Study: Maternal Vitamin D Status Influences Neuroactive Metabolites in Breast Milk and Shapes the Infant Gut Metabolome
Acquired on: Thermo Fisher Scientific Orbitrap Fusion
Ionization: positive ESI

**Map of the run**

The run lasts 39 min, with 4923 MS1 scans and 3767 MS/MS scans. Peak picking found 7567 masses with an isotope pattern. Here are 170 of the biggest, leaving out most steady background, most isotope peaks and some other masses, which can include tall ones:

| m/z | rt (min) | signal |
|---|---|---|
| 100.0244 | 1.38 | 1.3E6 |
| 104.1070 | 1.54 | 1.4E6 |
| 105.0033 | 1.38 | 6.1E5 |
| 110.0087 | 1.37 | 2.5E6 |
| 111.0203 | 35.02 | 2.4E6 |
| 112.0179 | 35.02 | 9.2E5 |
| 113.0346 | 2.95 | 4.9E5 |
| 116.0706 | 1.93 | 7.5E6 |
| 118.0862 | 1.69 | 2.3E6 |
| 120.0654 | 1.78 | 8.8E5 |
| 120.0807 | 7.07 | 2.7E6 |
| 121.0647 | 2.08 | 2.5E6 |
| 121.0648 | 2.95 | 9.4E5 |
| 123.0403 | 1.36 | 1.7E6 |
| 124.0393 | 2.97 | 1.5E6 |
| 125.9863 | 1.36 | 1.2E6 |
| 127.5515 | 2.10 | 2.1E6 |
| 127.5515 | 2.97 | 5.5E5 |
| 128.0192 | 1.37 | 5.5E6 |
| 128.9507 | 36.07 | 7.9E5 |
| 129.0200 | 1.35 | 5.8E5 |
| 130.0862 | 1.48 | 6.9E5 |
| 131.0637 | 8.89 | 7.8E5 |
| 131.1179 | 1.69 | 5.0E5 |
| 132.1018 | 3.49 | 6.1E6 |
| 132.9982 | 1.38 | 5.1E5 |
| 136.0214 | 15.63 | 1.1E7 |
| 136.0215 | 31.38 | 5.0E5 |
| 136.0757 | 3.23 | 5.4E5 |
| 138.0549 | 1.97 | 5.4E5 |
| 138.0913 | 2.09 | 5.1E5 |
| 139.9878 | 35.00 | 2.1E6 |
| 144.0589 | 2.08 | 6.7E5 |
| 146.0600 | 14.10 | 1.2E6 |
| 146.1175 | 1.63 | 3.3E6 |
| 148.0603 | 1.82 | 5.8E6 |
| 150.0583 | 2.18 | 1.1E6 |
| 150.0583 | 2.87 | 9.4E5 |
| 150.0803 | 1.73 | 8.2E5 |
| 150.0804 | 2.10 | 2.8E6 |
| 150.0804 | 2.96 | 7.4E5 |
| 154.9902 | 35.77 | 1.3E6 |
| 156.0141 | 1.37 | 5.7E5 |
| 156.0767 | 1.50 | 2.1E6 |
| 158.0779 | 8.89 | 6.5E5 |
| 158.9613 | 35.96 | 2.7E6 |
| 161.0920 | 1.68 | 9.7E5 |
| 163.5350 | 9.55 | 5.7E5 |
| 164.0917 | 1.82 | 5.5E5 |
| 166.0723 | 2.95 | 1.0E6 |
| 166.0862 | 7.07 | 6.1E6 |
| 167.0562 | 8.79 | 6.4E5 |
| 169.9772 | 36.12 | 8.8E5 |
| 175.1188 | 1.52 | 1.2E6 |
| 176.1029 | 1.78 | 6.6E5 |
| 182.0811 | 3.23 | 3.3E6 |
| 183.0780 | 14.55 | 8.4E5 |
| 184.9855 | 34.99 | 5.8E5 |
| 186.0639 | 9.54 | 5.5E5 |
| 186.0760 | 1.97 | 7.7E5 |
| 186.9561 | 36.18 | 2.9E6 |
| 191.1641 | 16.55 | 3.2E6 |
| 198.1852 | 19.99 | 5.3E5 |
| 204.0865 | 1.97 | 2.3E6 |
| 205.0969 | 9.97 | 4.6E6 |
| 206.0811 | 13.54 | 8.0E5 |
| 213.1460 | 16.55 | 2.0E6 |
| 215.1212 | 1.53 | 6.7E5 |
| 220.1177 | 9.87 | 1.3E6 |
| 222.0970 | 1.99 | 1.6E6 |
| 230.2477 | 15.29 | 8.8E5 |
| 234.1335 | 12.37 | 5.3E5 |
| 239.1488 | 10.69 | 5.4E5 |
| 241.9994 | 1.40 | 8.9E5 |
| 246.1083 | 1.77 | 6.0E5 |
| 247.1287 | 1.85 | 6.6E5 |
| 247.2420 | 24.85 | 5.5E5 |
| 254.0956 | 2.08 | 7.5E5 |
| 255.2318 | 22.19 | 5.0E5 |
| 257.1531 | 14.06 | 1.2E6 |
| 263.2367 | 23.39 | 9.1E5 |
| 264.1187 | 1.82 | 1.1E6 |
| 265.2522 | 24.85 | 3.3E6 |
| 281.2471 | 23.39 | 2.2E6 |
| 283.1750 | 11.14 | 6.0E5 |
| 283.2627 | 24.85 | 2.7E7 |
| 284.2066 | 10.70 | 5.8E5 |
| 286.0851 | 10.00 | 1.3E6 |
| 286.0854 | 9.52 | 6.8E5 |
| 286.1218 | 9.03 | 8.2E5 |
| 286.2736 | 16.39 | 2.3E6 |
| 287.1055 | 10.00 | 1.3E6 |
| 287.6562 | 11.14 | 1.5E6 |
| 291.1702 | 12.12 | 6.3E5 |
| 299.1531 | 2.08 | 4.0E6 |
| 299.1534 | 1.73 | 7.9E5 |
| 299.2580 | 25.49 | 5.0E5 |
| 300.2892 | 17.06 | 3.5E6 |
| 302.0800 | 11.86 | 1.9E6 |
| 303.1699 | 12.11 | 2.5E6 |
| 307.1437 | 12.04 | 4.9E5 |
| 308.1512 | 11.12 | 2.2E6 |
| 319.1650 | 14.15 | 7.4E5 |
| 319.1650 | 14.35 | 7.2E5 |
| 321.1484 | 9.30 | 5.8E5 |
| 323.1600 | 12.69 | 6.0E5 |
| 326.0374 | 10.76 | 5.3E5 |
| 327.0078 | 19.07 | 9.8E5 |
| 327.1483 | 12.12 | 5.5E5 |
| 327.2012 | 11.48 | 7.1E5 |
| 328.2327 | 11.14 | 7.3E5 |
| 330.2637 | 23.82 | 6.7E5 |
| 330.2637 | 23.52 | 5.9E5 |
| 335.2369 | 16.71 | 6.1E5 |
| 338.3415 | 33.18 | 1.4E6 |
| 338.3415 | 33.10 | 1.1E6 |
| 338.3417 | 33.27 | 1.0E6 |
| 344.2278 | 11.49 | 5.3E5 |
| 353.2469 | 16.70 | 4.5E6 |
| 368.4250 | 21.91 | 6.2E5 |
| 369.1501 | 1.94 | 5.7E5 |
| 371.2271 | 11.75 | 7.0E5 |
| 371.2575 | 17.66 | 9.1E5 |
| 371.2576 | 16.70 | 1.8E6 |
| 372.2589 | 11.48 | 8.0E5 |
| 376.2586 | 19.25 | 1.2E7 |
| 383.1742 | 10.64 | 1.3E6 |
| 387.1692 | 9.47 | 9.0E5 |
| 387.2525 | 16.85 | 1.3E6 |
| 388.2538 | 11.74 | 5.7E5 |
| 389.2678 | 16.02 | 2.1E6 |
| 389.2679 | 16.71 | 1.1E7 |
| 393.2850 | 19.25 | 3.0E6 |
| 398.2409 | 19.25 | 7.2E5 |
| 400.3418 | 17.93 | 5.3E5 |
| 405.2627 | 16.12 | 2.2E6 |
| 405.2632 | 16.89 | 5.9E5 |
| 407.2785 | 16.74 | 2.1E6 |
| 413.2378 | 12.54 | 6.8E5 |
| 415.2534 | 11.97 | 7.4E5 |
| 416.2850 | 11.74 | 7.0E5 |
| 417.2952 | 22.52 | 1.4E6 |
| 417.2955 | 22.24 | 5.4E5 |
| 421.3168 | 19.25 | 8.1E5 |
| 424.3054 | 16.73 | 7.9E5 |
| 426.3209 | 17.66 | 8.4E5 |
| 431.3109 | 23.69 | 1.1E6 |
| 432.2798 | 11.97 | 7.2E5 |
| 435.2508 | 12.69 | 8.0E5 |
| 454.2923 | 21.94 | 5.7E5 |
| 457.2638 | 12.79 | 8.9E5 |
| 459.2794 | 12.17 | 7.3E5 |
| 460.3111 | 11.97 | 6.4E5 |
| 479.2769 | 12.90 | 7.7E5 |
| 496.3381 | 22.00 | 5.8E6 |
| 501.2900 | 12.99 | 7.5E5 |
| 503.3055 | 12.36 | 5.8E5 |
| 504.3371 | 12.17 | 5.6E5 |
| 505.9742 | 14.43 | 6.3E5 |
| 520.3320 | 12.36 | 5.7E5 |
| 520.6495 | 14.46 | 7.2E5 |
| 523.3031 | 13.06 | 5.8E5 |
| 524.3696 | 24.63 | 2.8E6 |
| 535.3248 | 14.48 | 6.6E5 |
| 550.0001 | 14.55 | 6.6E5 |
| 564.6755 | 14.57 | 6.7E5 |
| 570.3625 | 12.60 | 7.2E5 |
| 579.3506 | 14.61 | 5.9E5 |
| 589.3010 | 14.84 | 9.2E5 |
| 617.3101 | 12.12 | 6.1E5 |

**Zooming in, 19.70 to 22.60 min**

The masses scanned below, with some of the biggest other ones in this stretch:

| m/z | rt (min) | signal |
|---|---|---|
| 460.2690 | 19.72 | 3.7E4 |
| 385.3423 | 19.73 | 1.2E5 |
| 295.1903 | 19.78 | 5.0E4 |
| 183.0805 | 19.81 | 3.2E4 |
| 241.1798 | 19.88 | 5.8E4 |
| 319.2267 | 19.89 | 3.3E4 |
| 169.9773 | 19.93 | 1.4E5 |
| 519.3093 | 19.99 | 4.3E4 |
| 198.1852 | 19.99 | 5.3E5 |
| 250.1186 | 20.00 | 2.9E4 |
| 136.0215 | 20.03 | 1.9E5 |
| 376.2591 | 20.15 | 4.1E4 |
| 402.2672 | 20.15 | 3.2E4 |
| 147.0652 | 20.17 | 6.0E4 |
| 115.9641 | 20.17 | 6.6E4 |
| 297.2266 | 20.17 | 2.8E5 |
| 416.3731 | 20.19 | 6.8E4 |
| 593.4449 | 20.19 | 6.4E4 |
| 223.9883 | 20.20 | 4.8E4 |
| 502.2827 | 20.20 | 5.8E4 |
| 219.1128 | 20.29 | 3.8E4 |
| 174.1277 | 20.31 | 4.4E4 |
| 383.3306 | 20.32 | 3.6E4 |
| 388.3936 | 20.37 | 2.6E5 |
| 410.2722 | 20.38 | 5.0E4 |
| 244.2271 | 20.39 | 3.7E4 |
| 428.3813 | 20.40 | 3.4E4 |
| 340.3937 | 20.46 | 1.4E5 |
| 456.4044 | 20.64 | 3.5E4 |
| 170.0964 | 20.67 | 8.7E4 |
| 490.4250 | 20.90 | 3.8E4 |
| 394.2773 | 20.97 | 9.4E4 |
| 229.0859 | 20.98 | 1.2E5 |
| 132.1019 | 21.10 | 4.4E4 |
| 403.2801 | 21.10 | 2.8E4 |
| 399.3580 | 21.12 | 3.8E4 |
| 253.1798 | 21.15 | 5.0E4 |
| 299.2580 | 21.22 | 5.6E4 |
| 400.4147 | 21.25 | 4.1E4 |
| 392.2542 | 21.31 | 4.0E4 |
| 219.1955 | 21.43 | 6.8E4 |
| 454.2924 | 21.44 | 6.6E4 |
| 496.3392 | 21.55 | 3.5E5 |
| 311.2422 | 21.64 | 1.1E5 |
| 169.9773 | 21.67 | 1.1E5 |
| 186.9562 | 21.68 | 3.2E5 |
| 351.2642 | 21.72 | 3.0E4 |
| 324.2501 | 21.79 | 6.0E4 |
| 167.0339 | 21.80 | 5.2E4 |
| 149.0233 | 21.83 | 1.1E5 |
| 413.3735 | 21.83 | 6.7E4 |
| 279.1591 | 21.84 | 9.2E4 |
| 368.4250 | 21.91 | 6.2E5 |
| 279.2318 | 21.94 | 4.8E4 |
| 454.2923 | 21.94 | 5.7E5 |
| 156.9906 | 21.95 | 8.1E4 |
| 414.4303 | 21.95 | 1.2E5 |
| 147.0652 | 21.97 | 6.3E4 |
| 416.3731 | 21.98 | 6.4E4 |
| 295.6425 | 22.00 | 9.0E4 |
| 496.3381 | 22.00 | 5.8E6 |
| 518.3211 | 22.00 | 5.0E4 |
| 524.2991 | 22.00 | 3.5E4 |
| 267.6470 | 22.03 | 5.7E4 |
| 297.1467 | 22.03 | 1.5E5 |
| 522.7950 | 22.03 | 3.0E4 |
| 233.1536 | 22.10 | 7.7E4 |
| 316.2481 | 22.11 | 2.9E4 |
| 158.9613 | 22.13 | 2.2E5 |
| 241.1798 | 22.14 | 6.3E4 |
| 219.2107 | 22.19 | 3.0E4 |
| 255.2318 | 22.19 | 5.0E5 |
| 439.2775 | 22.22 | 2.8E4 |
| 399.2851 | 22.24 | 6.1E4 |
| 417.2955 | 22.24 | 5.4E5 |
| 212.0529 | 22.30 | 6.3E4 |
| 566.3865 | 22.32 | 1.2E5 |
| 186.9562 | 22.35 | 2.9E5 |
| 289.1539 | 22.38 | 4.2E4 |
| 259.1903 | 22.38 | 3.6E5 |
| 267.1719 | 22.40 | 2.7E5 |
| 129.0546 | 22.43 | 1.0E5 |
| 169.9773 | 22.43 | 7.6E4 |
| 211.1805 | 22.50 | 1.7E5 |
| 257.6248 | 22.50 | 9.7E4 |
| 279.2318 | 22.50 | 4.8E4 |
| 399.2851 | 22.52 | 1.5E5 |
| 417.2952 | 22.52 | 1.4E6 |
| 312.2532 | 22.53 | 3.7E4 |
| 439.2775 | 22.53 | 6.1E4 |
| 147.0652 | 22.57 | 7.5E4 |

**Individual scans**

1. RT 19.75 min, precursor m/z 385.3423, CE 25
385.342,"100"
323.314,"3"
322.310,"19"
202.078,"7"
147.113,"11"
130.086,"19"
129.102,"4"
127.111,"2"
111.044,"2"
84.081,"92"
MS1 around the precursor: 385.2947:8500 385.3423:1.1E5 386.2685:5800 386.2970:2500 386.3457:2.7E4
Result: Ion C22H45N2O3+, likely [M+H]+ of C22H44N2O3; structure open.
Structure candidates for C22H44N2O3 [M+H]+, most likely first:
  2-amino-6-(hexadecanoylamino)hexanoic acid, CCCCCCCCCCCCCCCC(=O)NCCCCC(N)C(=O)O 18%
  Lys-C16:0, CCCCCCCCCCCCCCCC(=O)NC(CCCCN)C(=O)O 12%
  none of these 70%
Annotated peaks:
  m/z 385.342 precursor
  m/z 322.310 C21H40NO+ (loss of CH5NO2)
  m/z 147.113 C6H15N2O2+
  m/z 130.086 C6H12NO2+
  m/z 129.102 C6H13N2O+
  m/z 84.081 C5H10N+

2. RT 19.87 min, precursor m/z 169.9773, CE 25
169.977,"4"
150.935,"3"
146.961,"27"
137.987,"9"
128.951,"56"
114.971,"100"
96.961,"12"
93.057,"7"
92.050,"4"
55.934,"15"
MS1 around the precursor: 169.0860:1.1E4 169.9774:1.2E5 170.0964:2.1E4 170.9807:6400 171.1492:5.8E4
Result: Reads as inorganic or metal-containing ion.

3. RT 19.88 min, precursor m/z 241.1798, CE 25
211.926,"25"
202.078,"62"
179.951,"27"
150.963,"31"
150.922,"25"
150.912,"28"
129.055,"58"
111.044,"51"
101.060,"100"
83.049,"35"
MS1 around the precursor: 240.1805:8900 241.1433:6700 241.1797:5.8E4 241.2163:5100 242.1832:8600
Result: The ion is C14H25O3+. Some main peaks are unassigned, so the spectrum may be mixed.

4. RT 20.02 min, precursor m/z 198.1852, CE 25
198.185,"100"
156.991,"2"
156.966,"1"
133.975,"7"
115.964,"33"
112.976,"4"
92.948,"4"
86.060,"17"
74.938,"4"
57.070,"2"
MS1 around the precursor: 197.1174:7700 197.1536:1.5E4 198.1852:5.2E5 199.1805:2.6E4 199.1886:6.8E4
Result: Best ion formula, uncertain: C12H24NO+.

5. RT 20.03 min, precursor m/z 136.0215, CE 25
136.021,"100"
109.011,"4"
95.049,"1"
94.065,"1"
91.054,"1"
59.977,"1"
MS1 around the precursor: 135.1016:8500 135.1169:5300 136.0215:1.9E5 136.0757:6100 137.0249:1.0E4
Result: The ion is C7H6NS+.

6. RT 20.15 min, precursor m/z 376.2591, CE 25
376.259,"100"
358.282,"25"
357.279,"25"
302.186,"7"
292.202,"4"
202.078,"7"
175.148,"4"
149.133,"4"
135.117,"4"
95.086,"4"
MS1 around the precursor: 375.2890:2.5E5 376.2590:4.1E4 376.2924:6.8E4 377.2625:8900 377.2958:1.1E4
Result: Best ion formula, uncertain: C21H34N3O3+. The call may need more than this one scan. The spectrum may be mixed.

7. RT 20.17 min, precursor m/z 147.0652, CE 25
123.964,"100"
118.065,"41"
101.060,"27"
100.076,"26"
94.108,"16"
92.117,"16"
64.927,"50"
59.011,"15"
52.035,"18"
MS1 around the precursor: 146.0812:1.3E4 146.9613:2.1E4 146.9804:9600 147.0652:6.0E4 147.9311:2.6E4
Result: The ion is C6H11O4+. Some main peaks are unassigned, so the spectrum may be mixed.

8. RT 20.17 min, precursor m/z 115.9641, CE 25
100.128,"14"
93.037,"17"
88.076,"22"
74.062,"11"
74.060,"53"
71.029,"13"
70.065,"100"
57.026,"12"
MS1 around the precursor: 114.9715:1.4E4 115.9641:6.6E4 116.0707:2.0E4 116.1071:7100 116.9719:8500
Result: Unassigned.

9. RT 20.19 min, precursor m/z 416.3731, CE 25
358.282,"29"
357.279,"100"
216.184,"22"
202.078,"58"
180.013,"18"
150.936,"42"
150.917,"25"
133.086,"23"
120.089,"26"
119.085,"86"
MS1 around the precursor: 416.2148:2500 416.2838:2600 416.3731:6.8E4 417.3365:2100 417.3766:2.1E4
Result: Best ion formula, uncertain: C24H50NO4+. A better scan would help confirm this. Some main peaks are unassigned, so the spectrum may be mixed.

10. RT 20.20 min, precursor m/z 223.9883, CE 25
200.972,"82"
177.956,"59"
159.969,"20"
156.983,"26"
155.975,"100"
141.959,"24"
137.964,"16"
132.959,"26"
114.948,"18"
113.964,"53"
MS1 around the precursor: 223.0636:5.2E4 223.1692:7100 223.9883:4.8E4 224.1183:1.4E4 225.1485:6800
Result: Reads as inorganic or metal-containing ion.

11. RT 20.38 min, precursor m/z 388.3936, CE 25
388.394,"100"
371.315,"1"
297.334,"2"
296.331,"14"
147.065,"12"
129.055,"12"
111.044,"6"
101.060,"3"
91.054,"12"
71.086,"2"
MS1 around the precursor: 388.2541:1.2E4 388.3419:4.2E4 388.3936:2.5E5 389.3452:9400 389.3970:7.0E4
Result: Likely N-Benzyldimethylstearyl ammonium, CCCCCCCCCCCCCCCCCC[N+](C)(C)Cc1ccccc1 or a close isomer (C27H50N, [M]+).

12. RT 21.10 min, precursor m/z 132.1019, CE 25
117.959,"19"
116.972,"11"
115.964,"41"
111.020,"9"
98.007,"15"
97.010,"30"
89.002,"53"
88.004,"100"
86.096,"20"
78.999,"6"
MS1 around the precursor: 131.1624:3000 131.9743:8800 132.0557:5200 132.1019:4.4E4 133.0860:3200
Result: Ion C6H14NO2+, likely [M+H]+ of C6H13NO2; structure open. Some main peaks are unassigned, so the spectrum may be mixed.

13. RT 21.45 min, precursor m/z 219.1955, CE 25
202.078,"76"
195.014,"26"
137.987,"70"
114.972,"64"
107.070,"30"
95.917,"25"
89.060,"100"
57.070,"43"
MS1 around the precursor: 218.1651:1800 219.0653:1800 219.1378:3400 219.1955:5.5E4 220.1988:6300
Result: Ion C12H27O3+, likely [M+H]+ of C12H26O3; structure open. Some main peaks are unassigned, so the spectrum may be mixed.

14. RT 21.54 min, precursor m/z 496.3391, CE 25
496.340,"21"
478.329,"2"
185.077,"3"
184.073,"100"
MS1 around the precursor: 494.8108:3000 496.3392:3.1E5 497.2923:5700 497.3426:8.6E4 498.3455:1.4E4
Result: The ion is C24H51NO7P+. Likely class: Glycerophospholipids.
Annotated peaks:
  m/z 496.340 precursor
  m/z 184.073 C5H15NO4P+

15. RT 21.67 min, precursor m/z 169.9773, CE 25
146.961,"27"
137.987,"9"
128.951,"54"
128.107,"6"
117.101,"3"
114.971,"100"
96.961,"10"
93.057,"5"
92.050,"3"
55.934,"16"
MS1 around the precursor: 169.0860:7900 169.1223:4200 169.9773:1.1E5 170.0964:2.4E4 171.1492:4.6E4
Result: Reads as inorganic or metal-containing ion.

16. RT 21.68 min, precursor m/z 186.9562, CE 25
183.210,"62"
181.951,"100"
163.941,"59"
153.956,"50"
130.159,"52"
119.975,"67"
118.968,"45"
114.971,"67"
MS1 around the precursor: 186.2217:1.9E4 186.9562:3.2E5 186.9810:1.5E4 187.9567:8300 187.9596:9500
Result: Reads as inorganic or metal-containing ion.

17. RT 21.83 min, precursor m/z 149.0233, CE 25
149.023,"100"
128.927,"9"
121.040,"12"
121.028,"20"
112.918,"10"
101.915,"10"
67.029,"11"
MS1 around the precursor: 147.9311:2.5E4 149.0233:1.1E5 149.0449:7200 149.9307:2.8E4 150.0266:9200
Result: Best ion formula, uncertain: C8H5O3+. Possibly formed in the source.

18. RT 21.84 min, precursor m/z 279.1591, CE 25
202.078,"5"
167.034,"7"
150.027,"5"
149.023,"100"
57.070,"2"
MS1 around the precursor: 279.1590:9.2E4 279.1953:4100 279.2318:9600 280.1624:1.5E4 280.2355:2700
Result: Tentatively MEHP, CCCCC(CC)COC(=O)c1ccccc1C(=O)O or a related isomer (C16H22O4, [M+H]+).
Structure candidates for C16H22O4 [M+H]+, most likely first:
  MEHP, CCCCC(CC)COC(=O)c1ccccc1C(=O)O 42%
  Octyl hydrogen phthalate, CCCCCCCCOC(=O)c1ccccc1C(=O)O 4%
  none of these 54%
Annotated peaks:
  m/z 167.034 C8H7O4+
  m/z 149.023 C8H5O3+

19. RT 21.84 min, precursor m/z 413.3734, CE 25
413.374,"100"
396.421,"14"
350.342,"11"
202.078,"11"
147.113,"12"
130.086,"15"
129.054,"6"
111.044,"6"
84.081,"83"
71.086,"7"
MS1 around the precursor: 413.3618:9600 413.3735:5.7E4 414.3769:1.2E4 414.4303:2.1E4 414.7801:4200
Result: Likely Lys-C18:0, CCCCCCCCCCCCCCCCCC(=O)NC(CCCCN)C(=O)O or a close isomer (C24H48N2O3, [M+H]+).
Structure candidates for C24H48N2O3 [M+H]+, most likely first:
  Lys-C18:0, CCCCCCCCCCCCCCCCCC(=O)NC(CCCCN)C(=O)O 35%
  2-amino-6-(octadecanoylamino)hexanoic acid, CCCCCCCCCCCCCCCCCC(=O)NCCCCC(N)C(=O)O 20%
  none of these 45%
Annotated peaks:
  m/z 413.374 precursor
  m/z 350.342 C23H44NO+ (loss of CH5NO2)
  m/z 147.113 C6H15N2O2+
  m/z 130.086 C6H12NO2+
  m/z 129.054 C6H9O3+
  m/z 111.044 C6H7O2+
  m/z 84.081 C5H10N+
  m/z 71.086 C5H11+

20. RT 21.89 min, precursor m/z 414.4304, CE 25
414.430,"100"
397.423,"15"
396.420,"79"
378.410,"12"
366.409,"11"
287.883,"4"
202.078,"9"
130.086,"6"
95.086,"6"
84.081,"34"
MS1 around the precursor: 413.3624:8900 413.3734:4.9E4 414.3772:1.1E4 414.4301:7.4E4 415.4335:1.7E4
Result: Best ion formula, uncertain: C26H56NO2+.
Annotated peaks:
  m/z 414.430 precursor
  m/z 396.420 C26H54NO+ (loss of H2O)
  m/z 378.410 C26H52N+ (loss of 2 H2O)
  m/z 366.409 C25H52N+ (loss of CH4O2)
  m/z 95.086 C7H11+
  m/z 84.081 C5H10N+

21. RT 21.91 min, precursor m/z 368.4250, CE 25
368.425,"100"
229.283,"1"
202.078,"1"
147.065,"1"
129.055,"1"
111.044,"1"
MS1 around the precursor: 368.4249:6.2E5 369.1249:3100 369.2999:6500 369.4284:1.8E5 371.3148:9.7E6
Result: Best ion formula, uncertain: C25H54N+.

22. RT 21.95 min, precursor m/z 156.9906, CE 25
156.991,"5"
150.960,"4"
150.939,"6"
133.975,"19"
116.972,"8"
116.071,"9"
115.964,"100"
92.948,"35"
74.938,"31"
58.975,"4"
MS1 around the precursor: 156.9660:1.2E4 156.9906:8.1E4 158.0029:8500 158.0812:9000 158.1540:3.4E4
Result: Reads as inorganic or metal-containing ion.

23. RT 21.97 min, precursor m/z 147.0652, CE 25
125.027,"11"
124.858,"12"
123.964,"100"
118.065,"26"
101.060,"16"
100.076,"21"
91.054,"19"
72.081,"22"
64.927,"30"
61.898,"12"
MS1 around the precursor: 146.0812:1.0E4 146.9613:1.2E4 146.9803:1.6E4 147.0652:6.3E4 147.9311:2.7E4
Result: The ion is C6H11O4+. Some main peaks are unassigned, so the spectrum may be mixed.

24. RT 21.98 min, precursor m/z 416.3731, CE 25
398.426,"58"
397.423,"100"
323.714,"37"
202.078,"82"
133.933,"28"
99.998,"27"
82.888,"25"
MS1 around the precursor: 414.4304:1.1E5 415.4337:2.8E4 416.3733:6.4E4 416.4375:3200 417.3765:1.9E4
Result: Best ion formula, uncertain: C24H50NO4+. A better scan would help confirm this. Some main peaks are unassigned, so the spectrum may be mixed.

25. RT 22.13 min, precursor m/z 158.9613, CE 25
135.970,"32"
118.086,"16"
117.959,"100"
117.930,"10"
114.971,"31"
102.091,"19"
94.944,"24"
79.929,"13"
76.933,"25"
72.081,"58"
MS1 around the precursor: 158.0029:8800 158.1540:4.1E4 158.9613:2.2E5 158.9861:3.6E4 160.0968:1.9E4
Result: Reads as salt cluster ion.

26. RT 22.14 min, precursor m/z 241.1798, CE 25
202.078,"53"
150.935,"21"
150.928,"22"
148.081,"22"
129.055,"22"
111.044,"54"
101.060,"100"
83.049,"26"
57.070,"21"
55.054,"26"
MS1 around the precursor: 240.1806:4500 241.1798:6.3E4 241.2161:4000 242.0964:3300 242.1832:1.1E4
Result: Best ion formula, uncertain: C14H25O3+. A better scan would help confirm this.
Annotated peaks:
  m/z 129.055 C6H9O3+
  m/z 111.044 C6H7O2+
  m/z 101.060 C5H9O2+
  m/z 83.049 C5H7O+
  m/z 57.070 C4H9+
  m/z 55.054 C4H7+

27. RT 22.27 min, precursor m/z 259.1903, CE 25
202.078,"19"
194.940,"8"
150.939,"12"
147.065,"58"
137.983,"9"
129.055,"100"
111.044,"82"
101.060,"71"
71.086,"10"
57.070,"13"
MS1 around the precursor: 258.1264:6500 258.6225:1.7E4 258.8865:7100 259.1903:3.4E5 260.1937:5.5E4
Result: Likely Mono(2-ethylhexyl) adipate, CCCCC(CC)COC(=O)CCCCC(=O)O or a close isomer (C14H26O4, [M+H]+). Likely class: Fatty Acyls.
Structure candidates for C14H26O4 [M+H]+, most likely first:
  Mono(2-ethylhexyl) adipate, CCCCC(CC)COC(=O)CCCCC(=O)O 20%
  Diisobutyl adipate, CC(C)COC(=O)CCCCC(=O)OCC(C)C 4%
  none of these 76%
Annotated peaks:
  m/z 147.065 C6H11O4+
  m/z 129.055 C6H9O3+
  m/z 111.044 C6H7O2+
  m/z 101.060 C5H9O2+
  m/z 71.086 C5H11+
  m/z 57.070 C4H9+

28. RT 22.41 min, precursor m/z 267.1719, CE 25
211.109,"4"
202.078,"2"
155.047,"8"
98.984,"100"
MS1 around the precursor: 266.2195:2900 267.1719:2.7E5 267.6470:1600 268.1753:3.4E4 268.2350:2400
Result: [M+H]+ of C12H27O4P; best candidate, uncertain: Tributyl phosphate, CCCCOP(=O)(OCCCC)OCCCC.
Structure candidates for C12H27O4P [M+H]+, most likely first:
  Tributyl phosphate, CCCCOP(=O)(OCCCC)OCCCC 61%
  none of these 39%
Annotated peaks:
  m/z 211.109 C8H20O4P+ (loss of C4H8)
  m/z 155.047 C4H12O4P+
  m/z 98.984 H4O4P+

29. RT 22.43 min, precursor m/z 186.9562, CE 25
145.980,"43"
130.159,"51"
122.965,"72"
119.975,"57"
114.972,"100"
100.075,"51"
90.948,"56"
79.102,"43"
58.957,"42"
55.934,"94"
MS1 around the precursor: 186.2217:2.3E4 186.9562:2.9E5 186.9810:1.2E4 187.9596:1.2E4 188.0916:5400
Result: Reads as inorganic or metal-containing ion.

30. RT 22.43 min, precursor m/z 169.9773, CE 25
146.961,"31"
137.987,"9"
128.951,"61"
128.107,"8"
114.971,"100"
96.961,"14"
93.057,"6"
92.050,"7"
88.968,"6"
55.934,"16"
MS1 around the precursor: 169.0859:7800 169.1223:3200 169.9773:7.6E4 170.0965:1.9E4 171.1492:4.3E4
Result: Reads as inorganic or metal-containing ion.

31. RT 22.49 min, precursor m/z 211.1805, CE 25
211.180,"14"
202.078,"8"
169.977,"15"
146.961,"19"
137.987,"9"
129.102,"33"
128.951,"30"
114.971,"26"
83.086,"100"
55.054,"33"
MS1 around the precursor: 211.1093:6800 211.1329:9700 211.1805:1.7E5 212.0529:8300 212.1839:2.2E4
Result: Ion C12H23N2O+, likely [M+H]+ of C12H22N2O; structure open.
Structure candidates for C12H22N2O [M+H]+, most likely first:
  N,N-dicyclohexylnitrous amide, O=NN(C1CCCCC1)C1CCCCC1 52%
  none of these 48%
Annotated peaks:
  m/z 211.180 precursor
  m/z 129.102 C6H13N2O+ (loss of C6H10)
  m/z 83.086 C6H11+
  m/z 55.054 C4H7+

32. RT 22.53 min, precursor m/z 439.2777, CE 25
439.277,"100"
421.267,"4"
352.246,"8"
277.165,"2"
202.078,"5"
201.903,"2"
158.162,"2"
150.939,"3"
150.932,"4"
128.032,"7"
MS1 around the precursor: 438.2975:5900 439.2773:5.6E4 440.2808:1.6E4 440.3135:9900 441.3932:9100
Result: Best ion formula, uncertain: C21H40N2NaO6+.
Annotated peaks:
  m/z 439.277 precursor
  m/z 421.267 C21H38N2NaO5+ (loss of H2O)
  m/z 352.246 C18H35NNaO4+ (loss of C3H5NO2)
  m/z 277.165 C13H25O6+
  m/z 128.032 C3H7NNaO3+

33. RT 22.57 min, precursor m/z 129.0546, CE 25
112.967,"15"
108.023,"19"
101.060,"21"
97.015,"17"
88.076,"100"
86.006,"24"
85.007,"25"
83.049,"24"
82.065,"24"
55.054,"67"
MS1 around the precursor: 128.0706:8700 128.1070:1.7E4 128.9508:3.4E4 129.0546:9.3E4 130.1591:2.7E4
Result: The ion is C6H9O3+. Possibly formed in the source. Some main peaks are unassigned, so the spectrum may be mixed.

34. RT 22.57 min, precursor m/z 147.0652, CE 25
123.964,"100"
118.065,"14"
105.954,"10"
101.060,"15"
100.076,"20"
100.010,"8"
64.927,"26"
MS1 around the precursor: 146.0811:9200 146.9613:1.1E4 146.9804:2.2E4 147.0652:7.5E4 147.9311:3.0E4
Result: The ion is C6H11O4+. Some main peaks are unassigned, so the spectrum may be mixed.

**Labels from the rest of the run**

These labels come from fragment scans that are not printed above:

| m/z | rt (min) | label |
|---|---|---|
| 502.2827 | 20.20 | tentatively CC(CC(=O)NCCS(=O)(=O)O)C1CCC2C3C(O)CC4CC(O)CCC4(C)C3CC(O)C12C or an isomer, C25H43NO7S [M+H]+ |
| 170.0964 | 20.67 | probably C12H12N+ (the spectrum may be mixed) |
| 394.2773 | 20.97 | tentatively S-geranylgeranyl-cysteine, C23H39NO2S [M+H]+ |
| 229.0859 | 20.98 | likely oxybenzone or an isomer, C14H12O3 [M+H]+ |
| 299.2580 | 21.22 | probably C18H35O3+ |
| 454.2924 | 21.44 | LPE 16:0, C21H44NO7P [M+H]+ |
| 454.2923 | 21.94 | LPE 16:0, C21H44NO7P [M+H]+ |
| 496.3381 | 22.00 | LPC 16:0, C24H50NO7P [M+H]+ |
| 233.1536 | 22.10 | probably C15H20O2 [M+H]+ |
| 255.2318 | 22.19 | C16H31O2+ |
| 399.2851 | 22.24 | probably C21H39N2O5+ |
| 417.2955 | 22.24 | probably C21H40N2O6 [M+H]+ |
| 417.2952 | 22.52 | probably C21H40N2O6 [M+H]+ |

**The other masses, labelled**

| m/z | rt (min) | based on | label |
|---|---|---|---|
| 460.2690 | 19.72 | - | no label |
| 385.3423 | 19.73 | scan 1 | probably C22H44N2O3 [M+H]+ |
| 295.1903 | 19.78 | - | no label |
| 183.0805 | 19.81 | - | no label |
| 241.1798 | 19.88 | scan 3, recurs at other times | probably C14H25O3+ (the spectrum may be mixed) (perhaps background, or a peak's tail) |
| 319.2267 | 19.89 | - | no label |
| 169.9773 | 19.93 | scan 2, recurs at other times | probably an inorganic or metal-containing ion (perhaps background, or a peak's tail) |
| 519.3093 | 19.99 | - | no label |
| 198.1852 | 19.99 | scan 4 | tentatively C12H24NO+ |
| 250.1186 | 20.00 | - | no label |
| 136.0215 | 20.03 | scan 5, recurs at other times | probably C7H6NS+ (perhaps background, or a peak's tail) |
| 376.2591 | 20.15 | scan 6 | tentatively C21H34N3O3+ (the spectrum may be mixed) |
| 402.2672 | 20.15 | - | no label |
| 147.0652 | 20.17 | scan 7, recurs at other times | probably C6H11O4+ (the spectrum may be mixed) (perhaps background, or a peak's tail) |
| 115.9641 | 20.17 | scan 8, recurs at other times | no label (perhaps background, or a peak's tail) |
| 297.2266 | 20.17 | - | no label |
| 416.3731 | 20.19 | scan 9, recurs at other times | tentatively C24H50NO4+ (the spectrum may be mixed) (perhaps background, or a peak's tail) |
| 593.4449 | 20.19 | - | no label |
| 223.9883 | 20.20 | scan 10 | probably an inorganic or metal-containing ion |
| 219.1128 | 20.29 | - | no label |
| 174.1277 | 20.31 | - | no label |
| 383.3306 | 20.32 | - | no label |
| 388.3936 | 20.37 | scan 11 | likely N-Benzyldimethylstearyl ammonium or an isomer, C27H50N [M]+, usually a lab contaminant |
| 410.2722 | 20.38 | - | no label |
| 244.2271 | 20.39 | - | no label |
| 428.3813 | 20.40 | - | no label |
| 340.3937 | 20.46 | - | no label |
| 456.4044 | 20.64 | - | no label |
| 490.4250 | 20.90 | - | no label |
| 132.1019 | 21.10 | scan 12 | probably C6H13NO2 [M+H]+ (the spectrum may be mixed) |
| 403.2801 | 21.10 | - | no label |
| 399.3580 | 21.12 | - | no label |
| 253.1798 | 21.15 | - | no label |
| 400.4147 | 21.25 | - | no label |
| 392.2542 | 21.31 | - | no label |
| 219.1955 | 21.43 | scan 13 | probably C12H26O3 [M+H]+ (the spectrum may be mixed) |
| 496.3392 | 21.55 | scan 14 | C24H51NO7P+ |
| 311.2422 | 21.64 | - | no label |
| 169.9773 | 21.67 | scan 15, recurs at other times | probably an inorganic or metal-containing ion (perhaps background, or a peak's tail) |
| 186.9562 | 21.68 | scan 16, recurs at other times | probably an inorganic or metal-containing ion (perhaps background, or a peak's tail) |
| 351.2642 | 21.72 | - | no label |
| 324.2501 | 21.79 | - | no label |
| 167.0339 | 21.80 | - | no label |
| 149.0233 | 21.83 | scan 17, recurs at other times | tentatively C8H5O3+ (perhaps background, or a peak's tail) |
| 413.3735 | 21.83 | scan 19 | likely Lys-C18:0 or an isomer, C24H48N2O3 [M+H]+ |
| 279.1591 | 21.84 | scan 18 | tentatively MEHP or an isomer, C16H22O4 [M+H]+, usually a lab contaminant |
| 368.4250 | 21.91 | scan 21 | tentatively C25H54N+ |
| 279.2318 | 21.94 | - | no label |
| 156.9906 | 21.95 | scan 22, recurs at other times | probably an inorganic or metal-containing ion (perhaps background, or a peak's tail) |
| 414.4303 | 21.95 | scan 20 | tentatively C26H56NO2+ |
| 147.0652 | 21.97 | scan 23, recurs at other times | probably C6H11O4+ (the spectrum may be mixed) (perhaps background, or a peak's tail) |
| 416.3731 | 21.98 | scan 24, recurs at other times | tentatively C24H50NO4+ (the spectrum may be mixed) (perhaps background, or a peak's tail) |
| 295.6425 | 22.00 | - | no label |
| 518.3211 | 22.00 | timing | probably [M+Na]+ of the molecule that gives 496.3381 (LPC 16:0) |
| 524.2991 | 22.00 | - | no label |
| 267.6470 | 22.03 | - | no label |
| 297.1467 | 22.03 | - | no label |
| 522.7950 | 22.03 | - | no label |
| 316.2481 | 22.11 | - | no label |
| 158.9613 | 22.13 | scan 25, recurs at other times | probably a salt cluster ion (perhaps background, or a peak's tail) |
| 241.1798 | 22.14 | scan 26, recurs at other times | tentatively C14H25O3+ (perhaps background, or a peak's tail) |
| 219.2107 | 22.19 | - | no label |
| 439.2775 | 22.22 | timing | probably [M+Na]+ of the molecule that gives 417.2955 (C21H40N2O6) |
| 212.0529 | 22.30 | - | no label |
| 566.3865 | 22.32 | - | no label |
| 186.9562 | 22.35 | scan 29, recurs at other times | probably an inorganic or metal-containing ion (perhaps background, or a peak's tail) |
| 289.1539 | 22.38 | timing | probably [M+Na]+ of the molecule that gives 267.1719 (tentatively Tributyl phosphate), usually a lab contaminant |
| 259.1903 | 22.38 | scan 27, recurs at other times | likely Mono(2-ethylhexyl) adipate or an isomer, C14H26O4 [M+H]+, usually a lab contaminant (perhaps background, or a peak's tail) |
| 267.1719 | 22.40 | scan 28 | tentatively Tributyl phosphate, C12H27O4P [M+H]+, usually a lab contaminant |
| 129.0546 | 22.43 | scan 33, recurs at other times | probably C6H9O3+ (the spectrum may be mixed) (perhaps background, or a peak's tail) |
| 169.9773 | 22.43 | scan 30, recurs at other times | probably an inorganic or metal-containing ion (perhaps background, or a peak's tail) |
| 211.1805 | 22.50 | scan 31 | probably C12H22N2O [M+H]+ |
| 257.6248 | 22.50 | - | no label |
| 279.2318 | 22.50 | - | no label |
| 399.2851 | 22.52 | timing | probably [M+H-H2O]+ of the molecule that gives 417.2952 (C21H40N2O6) |
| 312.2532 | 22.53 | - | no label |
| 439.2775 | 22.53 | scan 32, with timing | probably [M+Na]+ of the molecule that gives 417.2952 (C21H40N2O6) |
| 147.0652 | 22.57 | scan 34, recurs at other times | probably C6H11O4+ (the spectrum may be mixed) (perhaps background, or a peak's tail) |

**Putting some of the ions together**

- At 22.00 min, 2 masses probably come from one molecule, LPC 16:0 (C24H50NO7P): 496.3381 [M+H]+ and 518.3211 [M+Na]+.
- At 22.24 min, 2 masses probably come from one molecule, C21H40N2O6: 417.2955 [M+H]+ and 439.2775 [M+Na]+.
- At 22.40 min, 2 masses probably come from one molecule, tentatively Tributyl phosphate (C12H27O4P), usually a lab contaminant: 267.1719 [M+H]+ and 289.1539 [M+Na]+.
- At 22.52 min, 3 masses probably come from one molecule, C21H40N2O6: 417.2952 [M+H]+, 439.2775 [M+Na]+ and 399.2851 [M+H-H2O]+.